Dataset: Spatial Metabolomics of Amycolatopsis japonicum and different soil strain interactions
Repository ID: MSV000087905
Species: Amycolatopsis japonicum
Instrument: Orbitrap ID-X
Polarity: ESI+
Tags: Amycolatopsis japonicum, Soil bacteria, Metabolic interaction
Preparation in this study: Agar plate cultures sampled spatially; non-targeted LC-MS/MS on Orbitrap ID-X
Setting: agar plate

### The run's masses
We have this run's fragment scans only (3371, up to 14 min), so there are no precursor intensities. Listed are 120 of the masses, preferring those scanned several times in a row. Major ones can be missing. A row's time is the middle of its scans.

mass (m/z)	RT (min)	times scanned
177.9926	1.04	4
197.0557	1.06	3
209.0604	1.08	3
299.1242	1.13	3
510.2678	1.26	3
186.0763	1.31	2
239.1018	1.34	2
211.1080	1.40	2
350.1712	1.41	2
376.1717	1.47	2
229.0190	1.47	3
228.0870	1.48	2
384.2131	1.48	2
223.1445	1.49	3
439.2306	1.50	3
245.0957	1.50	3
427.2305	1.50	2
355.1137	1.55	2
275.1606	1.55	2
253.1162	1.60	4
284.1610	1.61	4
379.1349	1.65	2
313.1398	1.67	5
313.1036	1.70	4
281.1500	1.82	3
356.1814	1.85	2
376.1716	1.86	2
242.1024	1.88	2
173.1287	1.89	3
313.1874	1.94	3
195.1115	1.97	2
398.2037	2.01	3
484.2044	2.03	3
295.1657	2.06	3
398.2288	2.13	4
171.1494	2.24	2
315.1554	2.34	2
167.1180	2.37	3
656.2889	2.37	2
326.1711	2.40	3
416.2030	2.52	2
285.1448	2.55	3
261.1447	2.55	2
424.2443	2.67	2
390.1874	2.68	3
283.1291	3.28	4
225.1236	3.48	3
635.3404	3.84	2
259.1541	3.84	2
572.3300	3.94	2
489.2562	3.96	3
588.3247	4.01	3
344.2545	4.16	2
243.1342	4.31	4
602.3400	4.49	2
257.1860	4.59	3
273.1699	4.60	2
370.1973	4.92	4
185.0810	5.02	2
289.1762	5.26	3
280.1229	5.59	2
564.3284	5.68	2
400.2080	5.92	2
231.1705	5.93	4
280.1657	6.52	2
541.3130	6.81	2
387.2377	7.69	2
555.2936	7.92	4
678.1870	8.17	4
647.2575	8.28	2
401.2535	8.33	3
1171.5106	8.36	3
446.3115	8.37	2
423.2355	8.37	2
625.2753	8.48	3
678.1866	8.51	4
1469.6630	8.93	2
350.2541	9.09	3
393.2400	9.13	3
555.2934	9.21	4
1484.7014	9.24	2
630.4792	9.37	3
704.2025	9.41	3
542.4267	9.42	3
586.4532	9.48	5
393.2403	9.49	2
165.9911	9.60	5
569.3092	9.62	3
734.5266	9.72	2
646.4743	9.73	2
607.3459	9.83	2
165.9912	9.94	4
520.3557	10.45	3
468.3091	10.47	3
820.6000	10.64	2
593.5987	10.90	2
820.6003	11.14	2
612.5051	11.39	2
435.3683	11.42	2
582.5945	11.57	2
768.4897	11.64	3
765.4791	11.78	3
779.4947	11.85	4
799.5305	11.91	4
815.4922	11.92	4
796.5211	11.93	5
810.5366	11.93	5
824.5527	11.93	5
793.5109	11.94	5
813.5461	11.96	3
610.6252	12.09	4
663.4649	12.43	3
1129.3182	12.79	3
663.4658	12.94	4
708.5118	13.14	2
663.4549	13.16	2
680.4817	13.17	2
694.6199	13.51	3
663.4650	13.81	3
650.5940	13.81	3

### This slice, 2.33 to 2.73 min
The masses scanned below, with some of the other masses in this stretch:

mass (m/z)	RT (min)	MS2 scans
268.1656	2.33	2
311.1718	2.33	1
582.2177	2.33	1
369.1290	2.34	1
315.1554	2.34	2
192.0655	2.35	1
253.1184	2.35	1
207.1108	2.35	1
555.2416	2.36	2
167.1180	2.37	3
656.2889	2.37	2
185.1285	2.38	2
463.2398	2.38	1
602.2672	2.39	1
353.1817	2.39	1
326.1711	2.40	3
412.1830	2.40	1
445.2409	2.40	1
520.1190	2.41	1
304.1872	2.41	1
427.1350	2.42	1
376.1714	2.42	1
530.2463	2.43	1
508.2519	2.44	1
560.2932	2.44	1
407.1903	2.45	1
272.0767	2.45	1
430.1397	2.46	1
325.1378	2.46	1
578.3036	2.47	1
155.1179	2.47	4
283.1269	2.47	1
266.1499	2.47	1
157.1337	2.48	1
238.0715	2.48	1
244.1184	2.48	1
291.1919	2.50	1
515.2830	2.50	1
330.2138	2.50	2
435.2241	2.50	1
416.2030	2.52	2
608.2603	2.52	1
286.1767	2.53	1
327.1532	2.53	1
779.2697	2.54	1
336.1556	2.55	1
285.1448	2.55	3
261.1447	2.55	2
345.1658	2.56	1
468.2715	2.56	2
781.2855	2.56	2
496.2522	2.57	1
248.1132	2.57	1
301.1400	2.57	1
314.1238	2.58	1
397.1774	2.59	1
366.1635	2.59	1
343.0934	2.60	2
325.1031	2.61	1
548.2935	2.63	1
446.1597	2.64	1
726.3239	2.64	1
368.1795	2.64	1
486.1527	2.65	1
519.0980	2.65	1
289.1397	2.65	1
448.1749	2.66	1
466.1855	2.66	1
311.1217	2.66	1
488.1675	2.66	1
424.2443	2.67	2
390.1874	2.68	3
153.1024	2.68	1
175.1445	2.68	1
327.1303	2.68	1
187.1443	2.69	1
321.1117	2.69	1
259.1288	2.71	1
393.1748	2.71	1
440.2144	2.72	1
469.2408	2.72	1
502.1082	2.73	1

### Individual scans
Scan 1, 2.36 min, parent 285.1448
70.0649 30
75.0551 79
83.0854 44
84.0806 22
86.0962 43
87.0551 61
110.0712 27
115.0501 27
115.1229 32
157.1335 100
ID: Ion formula probably C13H21N2O5+. Estimated probability 0.60.
Peak formulas, by exact mass:
  70.0649 C4H8N+
  75.0551 C2H7N2O+
  83.0854 C6H11+
  84.0806 C5H10N+
  86.0962 C5H12N+ loss of C8H9NO5
  87.0551 C3H7N2O+ loss of C10H14O4
  115.0501 C4H7N2O2+ loss of C9H14O3
  115.1229 C6H15N2+ loss of C7H6O5
  157.1335 C8H17N2O+ loss of C5H4O4

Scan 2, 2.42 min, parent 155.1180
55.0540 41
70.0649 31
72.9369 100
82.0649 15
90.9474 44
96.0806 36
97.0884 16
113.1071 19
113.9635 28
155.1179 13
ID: Ion formula probably C8H15N2O+. Some main peaks are unassigned, so the spectrum may be mixed.

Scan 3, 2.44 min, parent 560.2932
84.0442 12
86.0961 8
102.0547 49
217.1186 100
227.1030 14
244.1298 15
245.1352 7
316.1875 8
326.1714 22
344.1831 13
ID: By mass alone: 102.0547 C4H8NO2+, 86.0961 C5H12N+, 84.0442 C4H6NO+.

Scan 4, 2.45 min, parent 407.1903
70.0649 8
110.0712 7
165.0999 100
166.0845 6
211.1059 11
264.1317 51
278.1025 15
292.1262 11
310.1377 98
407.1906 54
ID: C17H28N4NaO6+; most likely C17H28N4O6 as [M+Na]+. No structure assigned. Estimated probability 0.98. Likely class: Carboxylic acids and derivatives.
Peak formulas, by exact mass:
  70.0649 C4H8N+
  110.0712 C5H8N3+
  165.0999 C7H14N2NaO+
  166.0845 C7H13NNaO2+
  211.1059 C8H16N2NaO3+ loss of C9H12N2O3
  264.1317 C11H19N3NaO3+ loss of C6H9NO3
  278.1025 C14H16NO5+
  292.1262 C12H19N3NaO4+ loss of C5H9NO2
  310.1377 C12H21N3NaO5+ loss of C5H7NO
  407.1906 precursor
Possible structures for C17H28N4O6 [M+Na]+ (probability):
  CC(=O)NCCCCC(NC(=O)CNC(C)=O)C(=O)N1CCCC1C(=O)O (in silico) (10%)
  CC(=O)NCCCCC(NC(=O)C(C)NC=O)C(=O)N1CCCC1C(=O)O (in silico) (3%)
  not listed (87%)

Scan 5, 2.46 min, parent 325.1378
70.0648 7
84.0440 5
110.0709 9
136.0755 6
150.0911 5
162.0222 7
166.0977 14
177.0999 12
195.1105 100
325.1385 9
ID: Ion formula probably C13H22N2NaO6+. Estimated probability 0.64.
Peak formulas, by exact mass:
  70.0648 C4H8N+
  84.0440 C4H6NO+
  136.0755 C8H10NO+ loss of C5H12NNaO5
  150.0911 C9H12NO+ loss of C4H10NNaO5
  166.0977 C10H14O2+•
  177.0999 C8H14N2NaO+ loss of C5H8O5
  195.1105 C8H16N2NaO2+ loss of C5H6O4
  325.1385 precursor

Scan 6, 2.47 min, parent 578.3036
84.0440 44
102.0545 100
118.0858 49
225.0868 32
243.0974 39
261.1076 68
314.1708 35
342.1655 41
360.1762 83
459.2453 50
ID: By mass alone: 118.0858 C5H12NO2+, 102.0545 C4H8NO2+, 84.0440 C4H6NO+. Possible markers: 84.0440 (glutamate or glutamine fragment).

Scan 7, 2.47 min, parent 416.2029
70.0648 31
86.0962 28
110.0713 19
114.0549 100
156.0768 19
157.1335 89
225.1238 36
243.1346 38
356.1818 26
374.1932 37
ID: Losses from the precursor: C2H4O2 to 356.1818. Candidate ion formulas, none certain: C18H30N3O8+ 0.68. If right, neutral C18H29N3O8, [M+H]+. Assuming C18H30N3O8+: fragment formulas: 356.1818 C16H26N3O6+, 243.1346 C11H19N2O4+, 225.1238 C11H17N2O3+, 157.1335 C8H17N2O+, 156.0768 C6H10N3O2+, 114.0549 C5H8NO2+, 110.0713 C5H8N3+, 86.0962 C5H12N+, 70.0648 C4H8N+.

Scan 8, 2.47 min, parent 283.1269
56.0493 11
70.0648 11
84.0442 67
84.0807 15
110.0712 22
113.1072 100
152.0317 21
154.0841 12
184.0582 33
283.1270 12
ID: C11H20N2NaO5+; most likely C11H20N2O5 as [M+Na]+. No structure assigned. Estimated probability 0.91. Likely class: Carboxylic acids and derivatives. Another ion of the same compound would help confirm this.
Peak formulas, by exact mass:
  56.0493 C3H6N+
  70.0648 C4H8N+
  84.0442 C4H6NO+ loss of C7H14NNaO4
  84.0807 C5H10N+ loss of C6H10NNaO5
  113.1072 C6H13N2+ loss of C5H7NaO5
  152.0317 C5H7NNaO3+ loss of C6H13NO2
  154.0841 C6H13NNaO2+ loss of C5H7NO3
  184.0582 C6H11NNaO4+ loss of C5H9NO
  283.1270 precursor

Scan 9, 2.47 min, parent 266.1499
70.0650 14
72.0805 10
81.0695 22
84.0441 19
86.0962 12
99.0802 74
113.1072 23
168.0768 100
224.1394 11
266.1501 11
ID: C13H20N3O3+; most likely C13H19N3O3 as [M+H]+. No structure assigned. Estimated probability 0.71.
Peak formulas, by exact mass:
  70.0650 C4H8N+ loss of C9H12N2O3
  72.0805 C4H10N+ loss of C9H10N2O3
  81.0695 C6H9+ loss of C7H11N3O3
  84.0441 C4H6NO+ loss of C9H14N2O2
  86.0962 C5H12N+ loss of C8H8N2O3
  99.0802 C6H11O+ loss of C7H9N3O2
  113.1072 C6H13N2+ loss of C7H7NO3
  168.0768 C7H10N3O2+ loss of C6H10O
  224.1394 C11H18N3O2+ loss of C2H2O
  266.1501 precursor

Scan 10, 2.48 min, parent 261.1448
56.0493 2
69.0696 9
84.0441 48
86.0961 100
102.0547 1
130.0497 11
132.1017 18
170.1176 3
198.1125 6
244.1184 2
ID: Comes out with scan 8, and together they fit one molecule, C11H20N2O5, as [M+Na]+ there and [M+H]+ here. Neutral formula C11H20N2O5 ([M+H]+); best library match gamma-Glutamylleucine, SMILES CC(C)CC(N=C(O)CCC(N)C(=O)O)C(=O)O. A positional isomer or stereoisomer could give the same spectrum. Compound class: Organic acids and derivatives / Carboxylic acids and derivatives.
Peak formulas, by exact mass:
  56.0493 C3H6N+
  84.0441 C4H6NO+ loss of C7H15NO4
  86.0961 C5H12N+ loss of C6H9NO5
  102.0547 C4H8NO2+ loss of C7H13NO3
  130.0497 C5H8NO3+ loss of C6H13NO2
  132.1017 C6H14NO2+ loss of C5H7NO3
  170.1176 C9H16NO2+ loss of C2H5NO3
  198.1125 C10H16NO3+ loss of CH5NO2
  244.1184 C11H18NO5+ loss of NH3

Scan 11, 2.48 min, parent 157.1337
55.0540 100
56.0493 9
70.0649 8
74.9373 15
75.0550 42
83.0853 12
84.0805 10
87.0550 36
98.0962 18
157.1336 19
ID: C8H17N2O+; most likely C8H16N2O as [M+H]+. No structure assigned. Estimated probability 0.82.
Peak formulas, by exact mass:
  55.0540 C4H7+ loss of C4H10N2O
  56.0493 C3H6N+ loss of C5H11NO
  70.0649 C4H8N+ loss of C4H9NO
  75.0550 C2H7N2O+ loss of C6H10
  83.0853 C6H11+ loss of C2H6N2O
  84.0805 C5H10N+ loss of C3H7NO
  87.0550 C3H7N2O+ loss of C5H10
  98.0962 C6H12N+ loss of C2H5NO
  157.1336 precursor

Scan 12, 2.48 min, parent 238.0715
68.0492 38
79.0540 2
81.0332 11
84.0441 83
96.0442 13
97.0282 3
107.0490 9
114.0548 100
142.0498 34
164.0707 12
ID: Tentatively O=C(CN1C(=O)CCC1C(=O)O)c1ccco1 (C11H11NO5, [M+H]+). Estimated probability 0.53. Likely class: Carboxylic acids and derivatives.
Peak formulas, by exact mass:
  68.0492 C4H6N+ loss of C7H6O5
  81.0332 C5H5O+ loss of C6H7NO4
  84.0441 C4H6NO+ loss of C7H6O4
  96.0442 C5H6NO+ loss of C6H6O4
  107.0490 C7H7O+ loss of C4H5NO4
  114.0548 C5H8NO2+ loss of C6H4O3
  142.0498 C6H8NO3+ loss of C5H4O2
  164.0707 C9H10NO2+ loss of C2H2O3
Possible structures for C11H11NO5 [M+H]+ (probability):
  O=C(CN1C(=O)CCC1C(=O)O)c1ccco1 (53%)
  not listed (47%)

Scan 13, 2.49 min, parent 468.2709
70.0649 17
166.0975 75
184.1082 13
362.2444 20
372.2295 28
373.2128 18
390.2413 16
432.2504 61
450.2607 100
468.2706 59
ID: Best formula C23H37N3O7 as [M+H]+; not identified further.
Peak formulas, by exact mass:
  70.0649 C4H8N+
  166.0975 C8H12N3O+
  184.1082 C8H14N3O2+
  362.2444 C20H32N3O3+ loss of C3H6O4
  373.2128 C21H29N2O4+
  432.2504 C23H34N3O5+ loss of 2 H2O
  450.2607 C23H36N3O6+ loss of H2O
  468.2706 precursor

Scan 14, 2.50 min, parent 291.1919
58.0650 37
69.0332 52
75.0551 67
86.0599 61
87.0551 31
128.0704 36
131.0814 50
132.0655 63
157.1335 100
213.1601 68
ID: C13H27N2O5+; most likely C13H26N2O5 as [M+H]+. No structure assigned. Estimated probability 0.84. Likely class: Carboxylic acids and derivatives.
Peak formulas, by exact mass:
  58.0650 C3H8N+
  69.0332 C4H5O+
  75.0551 C2H7N2O+
  86.0599 C4H8NO+
  87.0551 C3H7N2O+
  128.0704 C6H10NO2+ loss of C7H17NO3
  131.0814 C5H11N2O2+ loss of C8H16O3
  132.0655 C5H10NO3+ loss of C8H17NO2
  157.1335 C8H17N2O+ loss of C5H10O4
  213.1601 C11H21N2O2+ loss of C2H6O3

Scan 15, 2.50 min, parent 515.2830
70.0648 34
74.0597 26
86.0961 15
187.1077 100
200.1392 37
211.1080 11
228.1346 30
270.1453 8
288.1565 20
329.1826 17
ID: C22H39N6O8+; most likely C22H38N6O8 as [M+H]+. No structure assigned. Estimated probability 0.98. Likely class: Polypeptides.
Peak formulas, by exact mass:
  70.0648 C4H8N+
  74.0597 C3H8NO+
  86.0961 C5H12N+
  187.1077 C8H15N2O3+
  200.1392 C9H18N3O2+
  211.1080 C10H15N2O3+
  228.1346 C10H18N3O3+
  270.1453 C12H20N3O4+
  329.1826 C14H25N4O5+ loss of C8H14N2O3

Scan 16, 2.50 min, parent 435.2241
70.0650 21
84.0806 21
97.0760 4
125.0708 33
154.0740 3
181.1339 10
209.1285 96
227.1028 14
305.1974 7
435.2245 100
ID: By mass alone: 125.0708 C6H9N2O+, 84.0806 C5H10N+, 70.0650 C4H8N+. Possible markers: 84.0806 (lysine or pipecolate immonium), 70.0650 (proline immonium). Candidate ion formulas, none certain: C21H31N4O6+ 0.27.

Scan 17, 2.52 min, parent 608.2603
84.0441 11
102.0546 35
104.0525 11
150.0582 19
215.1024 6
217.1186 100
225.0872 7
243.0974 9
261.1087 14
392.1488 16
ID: By mass alone: 102.0546 C4H8NO2+, 84.0441 C4H6NO+.

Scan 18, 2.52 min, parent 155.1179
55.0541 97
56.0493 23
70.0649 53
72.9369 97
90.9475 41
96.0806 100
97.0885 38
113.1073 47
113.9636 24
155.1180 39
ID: Ion formula probably C8H15N2O+. Estimated probability 0.51.
Peak formulas, by exact mass:
  55.0541 C4H7+ loss of C4H8N2O
  56.0493 C3H6N+ loss of C5H9NO
  70.0649 C4H8N+ loss of C4H7NO
  96.0806 C6H10N+ loss of C2H5NO
  113.1073 C6H13N2+ loss of C2H2O
  155.1180 precursor

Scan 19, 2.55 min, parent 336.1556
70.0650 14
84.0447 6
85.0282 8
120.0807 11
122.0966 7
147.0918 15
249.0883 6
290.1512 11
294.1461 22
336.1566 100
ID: C16H22N3O5+; most likely C16H21N3O5 as [M+H]+. No structure assigned. Estimated probability 0.76.
Peak formulas, by exact mass:
  70.0650 C4H8N+
  84.0447 C4H6NO+
  85.0282 C4H5O2+
  120.0807 C8H10N+
  122.0966 C8H12N+
  147.0918 C9H11N2+ loss of C7H11NO5
  336.1566 precursor

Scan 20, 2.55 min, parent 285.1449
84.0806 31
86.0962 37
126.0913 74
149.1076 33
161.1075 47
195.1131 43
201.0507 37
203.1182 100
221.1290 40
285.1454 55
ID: Ion formula C13H21N2O5+; adduct and structure open. Another ion of the same compound would help confirm this. Estimated probability 0.94.
Peak formulas, by exact mass:
  84.0806 C5H10N+
  86.0962 C5H12N+ loss of C8H9NO5
  126.0913 C7H12NO+ loss of C6H9NO4
  149.1076 C9H13N2+ loss of C4H8O5
  161.1075 C10H13N2+ loss of C3H8O5
  195.1131 C10H15N2O2+ loss of C3H6O3
  201.0507 C7H9N2O5+ loss of C6H12
  203.1182 C12H15N2O+
  221.1290 C12H17N2O2+ loss of CH2O2 + H2O
  285.1454 precursor

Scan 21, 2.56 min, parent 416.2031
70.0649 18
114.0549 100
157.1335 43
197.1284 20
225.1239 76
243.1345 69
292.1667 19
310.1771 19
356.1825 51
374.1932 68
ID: Losses from the precursor: C2H4O2 to 356.1825. Candidate ion formulas, none certain: C18H30N3O8+ 0.77. If right, neutral C18H29N3O8, [M+H]+. Assuming C18H30N3O8+: assigned ions: 243.1345 C11H19N2O4+, 225.1239 C11H17N2O3+, 197.1284 C10H17N2O2+, 157.1335 C8H17N2O+, 114.0549 C5H8NO2+, 70.0649 C4H8N+.

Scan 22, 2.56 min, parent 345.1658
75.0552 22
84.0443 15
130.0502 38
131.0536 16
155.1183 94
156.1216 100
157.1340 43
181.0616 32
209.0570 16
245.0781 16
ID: By mass alone: 157.1340 C8H17N2O+, 155.1183 C8H15N2O+, 130.0502 C5H8NO3+, 84.0443 C4H6NO+, 75.0552 C2H7N2O+. Possible markers: 84.0443 (glutamate or glutamine fragment).

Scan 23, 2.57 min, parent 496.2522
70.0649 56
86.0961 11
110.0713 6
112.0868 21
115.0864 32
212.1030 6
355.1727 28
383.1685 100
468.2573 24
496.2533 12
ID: Losses from the precursor: CO to 468.2573. By mass alone: 115.0864 C5H11N2O+, 112.0868 C5H10N3+, 110.0713 C5H8N3+, 86.0961 C5H12N+, 70.0649 C4H8N+. Possible markers: 70.0649 (proline immonium).

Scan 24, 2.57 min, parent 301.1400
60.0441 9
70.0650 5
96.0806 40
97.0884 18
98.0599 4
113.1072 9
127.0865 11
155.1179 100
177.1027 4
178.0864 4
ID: Ion formula probably C13H21N2O6+. Another ion of the same compound would help confirm this. Estimated probability 0.71.
Peak formulas, by exact mass:
  60.0441 C2H6NO+
  70.0650 C4H8N+
  96.0806 C6H10N+
  98.0599 C5H8NO+
  113.1072 C6H13N2+ loss of C7H8O6
  127.0865 C6H11N2O+ loss of C7H10O5
  155.1179 C8H15N2O+ loss of C5H6O5

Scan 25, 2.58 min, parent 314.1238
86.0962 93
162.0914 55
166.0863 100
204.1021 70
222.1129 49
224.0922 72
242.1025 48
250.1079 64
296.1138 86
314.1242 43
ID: C14H20NO7+; most likely C14H19NO7 as [M+H]+. No structure assigned. Estimated probability 0.82. Likely class: Carboxylic acids and derivatives.
Peak formulas, by exact mass:
  86.0962 C5H12N+
  162.0914 C10H12NO+ loss of C4H8O6
  166.0863 C9H12NO2+ loss of C5H8O5
  204.1021 C12H14NO2+ loss of C2H6O5
  222.1129 C12H16NO3+ loss of C2H4O4
  224.0922 C11H14NO4+ loss of C3H6O3
  242.1025 C11H16NO5+ loss of C3H4O2
  250.1079 C13H16NO4+ loss of CH2O2 + H2O
  296.1138 C14H18NO6+ loss of H2O
  314.1242 precursor

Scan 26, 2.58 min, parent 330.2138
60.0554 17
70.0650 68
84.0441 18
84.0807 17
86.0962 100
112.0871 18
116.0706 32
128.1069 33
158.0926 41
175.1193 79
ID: C14H28N5O4+; most likely C14H27N5O4 as [M+H]+. No structure assigned. Estimated probability 0.97.
Peak formulas, by exact mass:
  70.0650 C4H8N+
  84.0441 C4H6NO+
  84.0807 C5H10N+
  86.0962 C5H12N+
  112.0871 C5H10N3+
  116.0706 C5H10NO2+
  128.1069 C7H14NO+
  158.0926 C6H12N3O2+ loss of C8H16N2O2
  175.1193 C6H15N4O2+ loss of C8H13NO2

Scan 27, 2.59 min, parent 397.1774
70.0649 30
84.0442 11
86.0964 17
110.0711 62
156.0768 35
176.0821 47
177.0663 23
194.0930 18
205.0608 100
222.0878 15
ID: By mass alone: 156.0768 C6H10N3O2+, 110.0711 C5H8N3+, 86.0964 C5H12N+, 84.0442 C4H6NO+, 70.0649 C4H8N+. Possible markers: 110.0711 (histidine immonium), 86.0964 (leucine or isoleucine immonium), 70.0649 (proline immonium).

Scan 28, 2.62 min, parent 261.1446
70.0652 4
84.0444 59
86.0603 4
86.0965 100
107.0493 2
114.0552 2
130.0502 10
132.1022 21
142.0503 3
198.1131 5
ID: Appears at about the same time as scan 8, and together they fit one molecule, C11H20N2O5, as [M+Na]+ there and [M+H]+ here. So this ion is probably C11H21N2O5+.
Peak formulas, by exact mass:
  84.0444 C4H6NO+ loss of C7H15NO4
  86.0603 C4H8NO+ loss of C7H13NO4
  86.0965 C5H12N+ loss of C6H9NO5
  130.0502 C5H8NO3+ loss of C6H13NO2
  132.1022 C6H14NO2+ loss of C5H7NO3
  198.1131 C10H16NO3+ loss of CH5NO2

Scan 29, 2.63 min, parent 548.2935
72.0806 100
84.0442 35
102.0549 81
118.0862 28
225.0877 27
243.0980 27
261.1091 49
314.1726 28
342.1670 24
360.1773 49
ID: By mass alone: 118.0862 C5H12NO2+, 102.0549 C4H8NO2+, 84.0442 C4H6NO+, 72.0806 C4H10N+. Possible markers: 84.0442 (glutamate or glutamine fragment).

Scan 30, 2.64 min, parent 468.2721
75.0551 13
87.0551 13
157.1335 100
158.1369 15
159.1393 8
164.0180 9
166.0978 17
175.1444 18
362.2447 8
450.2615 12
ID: Losses from the precursor: H2O to 450.2615. By mass alone: 157.1335 C8H17N2O+, 87.0551 C3H7N2O+, 75.0551 C2H7N2O+.

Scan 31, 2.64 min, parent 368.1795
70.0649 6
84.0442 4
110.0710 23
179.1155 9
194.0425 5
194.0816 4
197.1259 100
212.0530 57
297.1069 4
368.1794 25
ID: Ion formula probably C15H27N3NaO6+. Another ion of the same compound would help confirm this. Estimated probability 0.60.
Peak formulas, by exact mass:
  70.0649 C4H8N+
  84.0442 C4H6NO+
  110.0710 C5H8N3+
  179.1155 C8H16N2NaO+ loss of C7H11NO5
  194.0425 C7H9NNaO4+ loss of C8H18N2O2
  194.0816 C10H12NO3+
  197.1259 C8H18N2NaO2+ loss of C7H9NO4
  212.0530 C7H11NNaO5+ loss of C8H16N2O
  368.1794 precursor

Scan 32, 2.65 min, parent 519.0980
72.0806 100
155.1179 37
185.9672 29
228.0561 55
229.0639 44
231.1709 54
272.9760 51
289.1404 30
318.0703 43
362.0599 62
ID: By mass alone: 155.1179 C8H15N2O+, 72.0806 C4H10N+.

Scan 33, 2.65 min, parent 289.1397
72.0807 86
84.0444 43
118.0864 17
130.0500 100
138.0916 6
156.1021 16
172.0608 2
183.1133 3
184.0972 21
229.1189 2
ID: C12H21N2O6+; most likely C12H20N2O6 as [M+H]+. No structure assigned. Estimated probability 1.00. Likely class: Carboxylic acids and derivatives.
Peak formulas, by exact mass:
  72.0807 C4H10N+
  84.0444 C4H6NO+
  118.0864 C5H12NO2+ loss of C7H9NO4
  130.0500 C5H8NO3+ loss of C7H13NO3
  138.0916 C8H12NO+ loss of C4H9NO5
  156.1021 C8H14NO2+ loss of C4H7NO4
  184.0972 C9H14NO3+ loss of C3H7NO3
Possible structures for C12H20N2O6 [M+H]+ (probability):
  CC(=O)NC(CCC(=O)NC(C(=O)O)C(C)C)C(=O)O (in silico) (22%)
  not listed (78%)

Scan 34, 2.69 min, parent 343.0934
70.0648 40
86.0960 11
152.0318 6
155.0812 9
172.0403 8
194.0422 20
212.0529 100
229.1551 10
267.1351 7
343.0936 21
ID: C12H20N2NaO6S+; most likely C12H20N2O6S as [M+Na]+. No structure assigned. Estimated probability 0.95. Likely class: Carboxylic acids and derivatives.
Peak formulas, by exact mass:
  70.0648 C4H8N+
  86.0960 C5H12N+
  152.0318 C5H7NNaO3+ loss of C7H13NO3S
  155.0812 C7H11N2O2+ loss of C5H9NaO4S
  172.0403 C5H11NNaO2S+ loss of C7H9NO4
  194.0422 C7H9NNaO4+ loss of C5H11NO2S
  212.0529 C7H11NNaO5+ loss of C5H9NOS
  343.0936 precursor
Possible structures for C12H20N2O6S [M+Na]+ (probability):
  CSCCC(NC(=O)CCC(NC(C)=O)C(=O)O)C(=O)O (in silico) (20%)
  CSCCC(NC(=O)C(CCC(=O)O)NC(C)=O)C(=O)O (in silico) (3%)
  not listed (77%)

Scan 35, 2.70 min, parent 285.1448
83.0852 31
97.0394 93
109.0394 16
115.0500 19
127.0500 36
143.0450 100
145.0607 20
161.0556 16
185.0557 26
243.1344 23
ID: Ion formula C13H21N2O5+; adduct and structure open. Estimated probability 0.98.
Peak formulas, by exact mass:
  83.0852 C6H11+
  97.0394 C4H5N2O+ loss of C9H16O4
  109.0394 C5H5N2O+ loss of C8H16O4
  115.0500 C4H7N2O2+ loss of C9H14O3
  127.0500 C5H7N2O2+ loss of C8H14O3
  143.0450 C5H7N2O3+ loss of C8H14O2
  145.0607 C5H9N2O3+ loss of C8H12O2
  161.0556 C5H9N2O4+ loss of C8H12O
  185.0557 C7H9N2O4+ loss of C6H12O
  243.1344 C11H19N2O4+ loss of C2H2O

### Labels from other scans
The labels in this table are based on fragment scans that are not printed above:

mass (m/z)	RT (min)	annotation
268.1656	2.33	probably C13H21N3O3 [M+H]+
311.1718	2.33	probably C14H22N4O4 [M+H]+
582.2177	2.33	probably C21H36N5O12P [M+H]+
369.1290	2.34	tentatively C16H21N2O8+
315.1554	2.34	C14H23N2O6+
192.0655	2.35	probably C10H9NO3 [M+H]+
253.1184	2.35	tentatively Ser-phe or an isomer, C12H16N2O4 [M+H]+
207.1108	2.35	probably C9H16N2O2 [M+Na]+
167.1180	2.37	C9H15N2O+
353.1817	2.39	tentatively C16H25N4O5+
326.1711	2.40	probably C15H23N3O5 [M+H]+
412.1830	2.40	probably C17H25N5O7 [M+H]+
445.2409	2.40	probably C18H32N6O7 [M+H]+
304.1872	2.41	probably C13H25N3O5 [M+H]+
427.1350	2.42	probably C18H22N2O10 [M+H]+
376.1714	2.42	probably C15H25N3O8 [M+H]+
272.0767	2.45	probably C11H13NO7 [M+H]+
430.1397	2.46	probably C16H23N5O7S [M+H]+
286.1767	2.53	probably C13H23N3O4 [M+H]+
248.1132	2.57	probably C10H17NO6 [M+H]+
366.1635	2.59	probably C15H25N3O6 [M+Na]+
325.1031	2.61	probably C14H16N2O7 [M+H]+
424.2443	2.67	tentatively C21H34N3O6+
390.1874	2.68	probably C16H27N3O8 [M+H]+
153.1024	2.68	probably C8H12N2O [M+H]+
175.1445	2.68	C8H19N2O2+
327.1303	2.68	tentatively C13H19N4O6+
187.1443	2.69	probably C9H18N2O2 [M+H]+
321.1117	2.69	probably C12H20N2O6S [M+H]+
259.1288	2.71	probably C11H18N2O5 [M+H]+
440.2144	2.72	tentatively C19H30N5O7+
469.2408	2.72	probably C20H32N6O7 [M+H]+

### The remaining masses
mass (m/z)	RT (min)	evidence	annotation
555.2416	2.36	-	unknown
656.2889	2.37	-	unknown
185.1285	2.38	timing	probably [M+H]+ of the molecule that gives 207.1108 (C9H16N2O2)
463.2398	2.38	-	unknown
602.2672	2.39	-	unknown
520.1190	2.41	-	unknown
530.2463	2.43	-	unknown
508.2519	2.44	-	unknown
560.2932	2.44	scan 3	unknown
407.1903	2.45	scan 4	probably C17H28N4O6 [M+Na]+
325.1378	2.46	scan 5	tentatively C13H22N2NaO6+
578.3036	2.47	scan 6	unknown
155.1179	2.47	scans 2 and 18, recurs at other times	tentatively C8H15N2O+ (the spectrum may be mixed) (perhaps background, or a peak's tail)
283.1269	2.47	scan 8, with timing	probably [M+Na]+ of the molecule that gives 261.1447 (putatively gamma-Glutamylleucine or an isomer)
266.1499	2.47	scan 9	probably C13H19N3O3 [M+H]+
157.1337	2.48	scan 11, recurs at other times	probably C8H16N2O [M+H]+ (perhaps background, or a peak's tail)
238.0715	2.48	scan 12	tentatively O=C(CN1C(=O)CCC1C(=O)O)c1ccco1, C11H11NO5 [M+H]+
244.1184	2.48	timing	probably [M+H-NH3]+ of the molecule that gives 261.1447 (putatively gamma-Glutamylleucine or an isomer)
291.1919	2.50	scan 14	probably C13H26N2O5 [M+H]+
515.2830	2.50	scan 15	probably C22H38N6O8 [M+H]+
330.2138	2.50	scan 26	probably C14H27N5O4 [M+H]+
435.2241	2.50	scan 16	unknown
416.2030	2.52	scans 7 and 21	unknown
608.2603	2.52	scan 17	unknown
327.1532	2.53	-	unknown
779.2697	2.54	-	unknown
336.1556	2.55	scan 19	probably C16H21N3O5 [M+H]+
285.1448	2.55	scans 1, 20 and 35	tentatively C13H21N2O5+
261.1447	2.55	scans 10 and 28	putatively gamma-Glutamylleucine or an isomer, C11H20N2O5 [M+H]+
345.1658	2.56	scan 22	unknown
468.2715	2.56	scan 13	probably C23H37N3O7 [M+H]+
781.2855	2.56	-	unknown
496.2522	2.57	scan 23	unknown
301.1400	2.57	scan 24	tentatively C13H21N2O6+
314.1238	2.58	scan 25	probably C14H19NO7 [M+H]+
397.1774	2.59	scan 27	unknown
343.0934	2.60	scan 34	probably C12H20N2O6S [M+Na]+
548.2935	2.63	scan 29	unknown
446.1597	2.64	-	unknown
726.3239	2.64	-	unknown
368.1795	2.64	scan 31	tentatively C15H27N3NaO6+
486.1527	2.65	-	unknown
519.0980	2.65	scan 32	unknown
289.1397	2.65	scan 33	probably C12H20N2O6 [M+H]+
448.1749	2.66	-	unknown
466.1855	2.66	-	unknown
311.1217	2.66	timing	probably [M+Na]+ of the molecule that gives 289.1397 (C12H20N2O6)
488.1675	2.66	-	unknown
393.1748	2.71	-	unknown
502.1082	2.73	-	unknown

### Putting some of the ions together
- At 2.35 min, 2 masses probably come from one molecule, C9H16N2O2: 207.1108 [M+Na]+ and 185.1285 [M+H]+.
- At 2.55 min, 3 masses probably come from one molecule, putatively gamma-Glutamylleucine or an isomer (C11H20N2O5): 261.1447 [M+H]+, 283.1269 [M+Na]+ and 244.1184 [M+H-NH3]+.
- At 2.65 min, 2 masses probably come from one molecule, C12H20N2O6: 289.1397 [M+H]+ and 311.1217 [M+Na]+.